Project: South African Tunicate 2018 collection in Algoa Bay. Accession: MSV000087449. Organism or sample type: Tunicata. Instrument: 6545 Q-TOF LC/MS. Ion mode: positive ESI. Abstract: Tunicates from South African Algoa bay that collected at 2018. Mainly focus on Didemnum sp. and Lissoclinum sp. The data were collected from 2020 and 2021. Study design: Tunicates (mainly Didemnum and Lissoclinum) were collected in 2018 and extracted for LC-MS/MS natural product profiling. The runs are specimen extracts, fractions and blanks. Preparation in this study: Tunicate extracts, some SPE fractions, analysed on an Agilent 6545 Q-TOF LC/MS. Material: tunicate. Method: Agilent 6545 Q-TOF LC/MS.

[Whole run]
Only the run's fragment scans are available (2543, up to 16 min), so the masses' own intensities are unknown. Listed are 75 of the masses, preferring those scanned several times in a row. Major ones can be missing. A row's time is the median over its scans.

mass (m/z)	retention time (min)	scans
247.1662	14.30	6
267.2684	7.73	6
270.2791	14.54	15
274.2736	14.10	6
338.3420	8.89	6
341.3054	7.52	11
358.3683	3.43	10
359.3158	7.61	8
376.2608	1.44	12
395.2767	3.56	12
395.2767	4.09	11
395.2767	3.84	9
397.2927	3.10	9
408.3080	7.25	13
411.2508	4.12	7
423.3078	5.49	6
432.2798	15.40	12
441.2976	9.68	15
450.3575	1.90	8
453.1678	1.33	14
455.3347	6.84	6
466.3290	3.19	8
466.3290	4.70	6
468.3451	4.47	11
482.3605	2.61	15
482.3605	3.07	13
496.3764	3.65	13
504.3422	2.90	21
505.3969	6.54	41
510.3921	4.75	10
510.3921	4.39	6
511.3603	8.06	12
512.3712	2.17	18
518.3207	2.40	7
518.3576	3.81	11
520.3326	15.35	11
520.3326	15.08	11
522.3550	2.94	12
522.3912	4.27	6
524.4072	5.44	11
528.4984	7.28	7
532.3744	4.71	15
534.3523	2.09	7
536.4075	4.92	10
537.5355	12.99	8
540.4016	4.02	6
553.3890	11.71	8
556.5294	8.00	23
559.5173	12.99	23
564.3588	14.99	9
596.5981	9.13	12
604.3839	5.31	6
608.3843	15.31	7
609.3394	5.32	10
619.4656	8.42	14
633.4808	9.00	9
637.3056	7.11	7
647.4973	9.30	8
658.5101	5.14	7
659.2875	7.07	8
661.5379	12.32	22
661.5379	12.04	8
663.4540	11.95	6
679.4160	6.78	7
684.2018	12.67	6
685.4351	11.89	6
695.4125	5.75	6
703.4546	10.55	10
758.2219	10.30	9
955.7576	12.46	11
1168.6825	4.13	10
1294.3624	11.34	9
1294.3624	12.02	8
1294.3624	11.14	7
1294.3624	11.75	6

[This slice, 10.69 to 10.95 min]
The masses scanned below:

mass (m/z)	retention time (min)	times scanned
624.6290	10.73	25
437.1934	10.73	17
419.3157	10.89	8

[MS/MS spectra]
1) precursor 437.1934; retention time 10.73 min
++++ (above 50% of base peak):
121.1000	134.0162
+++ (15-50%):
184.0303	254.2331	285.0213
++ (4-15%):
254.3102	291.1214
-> Tentative composition C24H30NaO6+. This scan alone may not settle the call.

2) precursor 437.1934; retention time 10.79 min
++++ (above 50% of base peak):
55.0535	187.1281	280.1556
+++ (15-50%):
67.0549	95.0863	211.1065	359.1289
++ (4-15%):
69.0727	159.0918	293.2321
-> Tentative composition C24H30NaO6+. This scan alone may not settle the call. Much of the strong signal is not assigned to this ion.

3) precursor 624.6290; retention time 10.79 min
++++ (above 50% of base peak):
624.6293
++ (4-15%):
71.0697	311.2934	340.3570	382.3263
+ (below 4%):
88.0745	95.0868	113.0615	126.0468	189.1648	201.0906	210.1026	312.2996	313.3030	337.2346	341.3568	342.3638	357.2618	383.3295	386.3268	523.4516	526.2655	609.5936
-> Tentative composition C40H82NO3+.
Chance of each structure for C40H81NO3 [M+H]+: 2-[2-hydroxyethyl(octadecyl)amino]ethyl octadecanoate, CCCCCCCCCCCCCCCCCCN(CCO)CCOC(=O)CCCCCCCCCCCCCCCCC, p=0.17; other, p=0.83
Assigned peaks: 311.2934 C20H39O2+; 340.3570 C22H46NO+; 624.6293 C40H82NO3+ precursor

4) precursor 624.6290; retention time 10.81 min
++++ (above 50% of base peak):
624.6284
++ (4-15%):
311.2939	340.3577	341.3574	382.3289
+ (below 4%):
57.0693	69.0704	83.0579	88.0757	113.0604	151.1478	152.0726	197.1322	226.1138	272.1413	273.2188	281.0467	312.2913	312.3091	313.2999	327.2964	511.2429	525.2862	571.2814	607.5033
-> Tentative composition C40H82NO3+.

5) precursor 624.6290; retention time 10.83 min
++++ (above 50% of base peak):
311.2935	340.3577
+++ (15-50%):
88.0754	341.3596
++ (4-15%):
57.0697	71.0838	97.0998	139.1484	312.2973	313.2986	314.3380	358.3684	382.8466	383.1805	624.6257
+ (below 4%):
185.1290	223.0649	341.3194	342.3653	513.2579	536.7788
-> [M+H]+ of C40H81NO3; a weak lead is 2-[2-hydroxyethyl(octadecyl)amino]ethyl octadecanoate, CCCCCCCCCCCCCCCCCCN(CCO)CCOC(=O)CCCCCCCCCCCCCCCCC or something close to it.
Assigned peaks: 57.0697 C4H9+; 88.0754 C4H10NO+; 139.1484 C10H19+; 311.2935 C20H39O2+; 340.3577 C22H46NO+; 358.3684 C22H48NO2+; 624.6257 C40H82NO3+ precursor

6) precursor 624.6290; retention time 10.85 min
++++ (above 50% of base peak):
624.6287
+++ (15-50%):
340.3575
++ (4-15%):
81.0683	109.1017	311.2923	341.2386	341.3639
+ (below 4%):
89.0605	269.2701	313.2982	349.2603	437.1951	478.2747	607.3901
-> Ion C40H82NO3+, likely [M+H]+ of C40H81NO3; structure open.
Chance of each structure for C40H81NO3 [M+H]+: 2-[2-hydroxyethyl(octadecyl)amino]ethyl octadecanoate, CCCCCCCCCCCCCCCCCCN(CCO)CCOC(=O)CCCCCCCCCCCCCCCCC, p=0.05; N-(16,18-dihydroxyoctadecyl)docosanamide, CCCCCCCCCCCCCCCCCCCCCC(=O)NCCCCCCCCCCCCCCCC(O)CCO, p=0.03; other, p=0.92
Assigned peaks: 109.1017 C8H13+; 340.3575 C22H46NO+; 624.6287 C40H82NO3+ precursor

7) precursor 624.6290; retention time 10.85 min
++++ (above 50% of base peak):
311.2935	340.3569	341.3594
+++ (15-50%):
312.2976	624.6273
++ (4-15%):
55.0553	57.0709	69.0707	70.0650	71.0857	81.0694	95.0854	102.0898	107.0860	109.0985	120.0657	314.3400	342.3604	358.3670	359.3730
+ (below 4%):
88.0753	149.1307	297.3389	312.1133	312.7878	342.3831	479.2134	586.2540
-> [M+H]+ of C40H81NO3; a weak lead is 2-[2-hydroxyethyl(octadecyl)amino]ethyl octadecanoate, CCCCCCCCCCCCCCCCCCN(CCO)CCOC(=O)CCCCCCCCCCCCCCCCC or something close to it.
Assigned peaks: 69.0707 C5H9+; 70.0650 C4H8N+; 71.0857 C5H11+; 81.0694 C6H9+; 95.0854 C7H11+; 107.0860 C8H11+; 120.0657 C4H10NO3+; 311.2935 C20H39O2+; 340.3569 C22H46NO+; 358.3670 C22H48NO2+; 624.6273 C40H82NO3+ precursor

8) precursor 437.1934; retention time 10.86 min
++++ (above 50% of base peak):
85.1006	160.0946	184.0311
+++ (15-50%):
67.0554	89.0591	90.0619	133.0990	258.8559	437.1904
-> Tentative composition C24H30NaO6+. This scan alone may not settle the call.
Assigned peaks: 85.1006 C6H13+; 437.1904 C24H30NaO6+ precursor

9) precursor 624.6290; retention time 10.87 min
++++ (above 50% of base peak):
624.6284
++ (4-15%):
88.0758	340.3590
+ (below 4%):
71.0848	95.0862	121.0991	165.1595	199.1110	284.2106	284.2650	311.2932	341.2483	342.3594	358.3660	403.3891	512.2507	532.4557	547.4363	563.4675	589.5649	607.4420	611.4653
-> Tentative composition C40H82NO3+.

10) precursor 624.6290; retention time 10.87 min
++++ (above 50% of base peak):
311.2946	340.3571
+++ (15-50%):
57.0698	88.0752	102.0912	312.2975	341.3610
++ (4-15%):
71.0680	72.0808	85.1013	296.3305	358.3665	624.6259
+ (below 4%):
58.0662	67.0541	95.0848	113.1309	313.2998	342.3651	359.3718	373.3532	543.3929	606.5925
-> [M+H]+ of C40H81NO3; a weak lead is 2-[2-hydroxyethyl(octadecyl)amino]ethyl octadecanoate, CCCCCCCCCCCCCCCCCCN(CCO)CCOC(=O)CCCCCCCCCCCCCCCCC or something close to it.
Assigned peaks: 57.0698 C4H9+; 72.0808 C4H10N+; 85.1013 C6H13+; 88.0752 C4H10NO+; 102.0912 C5H12NO+; 296.3305 C20H42N+; 311.2946 C20H39O2+; 340.3571 C22H46NO+; 358.3665 C22H48NO2+; 624.6259 C40H82NO3+ precursor

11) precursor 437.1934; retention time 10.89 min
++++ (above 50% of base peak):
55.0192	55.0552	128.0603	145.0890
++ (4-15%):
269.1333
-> Tentative composition C24H30NaO6+. This scan alone may not settle the call.

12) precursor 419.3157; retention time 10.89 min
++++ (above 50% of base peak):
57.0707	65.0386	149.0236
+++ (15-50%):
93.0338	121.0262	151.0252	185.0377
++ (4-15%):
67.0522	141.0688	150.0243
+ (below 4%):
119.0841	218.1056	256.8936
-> Ion C26H43O4+, likely [M+H]+ of C26H42O4; structure open. This scan alone may not settle the call.
Assigned peaks: 57.0707 C4H9+; 65.0386 C5H5+; 93.0338 C6H5O+; 141.0688 C11H9+; 149.0236 C8H5O3+

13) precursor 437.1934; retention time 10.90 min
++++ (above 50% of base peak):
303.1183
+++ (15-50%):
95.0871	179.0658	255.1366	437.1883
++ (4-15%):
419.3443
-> Tentative composition C24H30NaO6+. This scan alone may not settle the call.

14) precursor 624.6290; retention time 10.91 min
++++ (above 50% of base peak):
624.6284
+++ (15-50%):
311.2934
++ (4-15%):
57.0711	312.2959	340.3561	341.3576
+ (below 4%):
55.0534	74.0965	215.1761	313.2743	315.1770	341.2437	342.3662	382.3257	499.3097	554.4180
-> The ion is C40H82NO3+. This scan alone may not settle the call.

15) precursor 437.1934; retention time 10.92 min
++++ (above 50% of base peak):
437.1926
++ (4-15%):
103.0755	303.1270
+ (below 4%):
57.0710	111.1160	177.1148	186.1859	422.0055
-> Tentative composition C24H30NaO6+. This scan alone may not settle the call.

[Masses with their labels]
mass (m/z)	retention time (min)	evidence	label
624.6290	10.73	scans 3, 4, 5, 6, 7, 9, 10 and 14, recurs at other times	tentatively 2-[2-hydroxyethyl(octadecyl)amino]ethyl octadecanoate or an isomer, C40H81NO3 [M+H]+, usually a lab contaminant (perhaps background, or a peak's tail)
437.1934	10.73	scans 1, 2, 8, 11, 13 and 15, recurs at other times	tentatively C24H30NaO6+ (perhaps background, or a peak's tail)
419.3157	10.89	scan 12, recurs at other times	probably C26H42O4 [M+H]+ (perhaps background, or a peak's tail)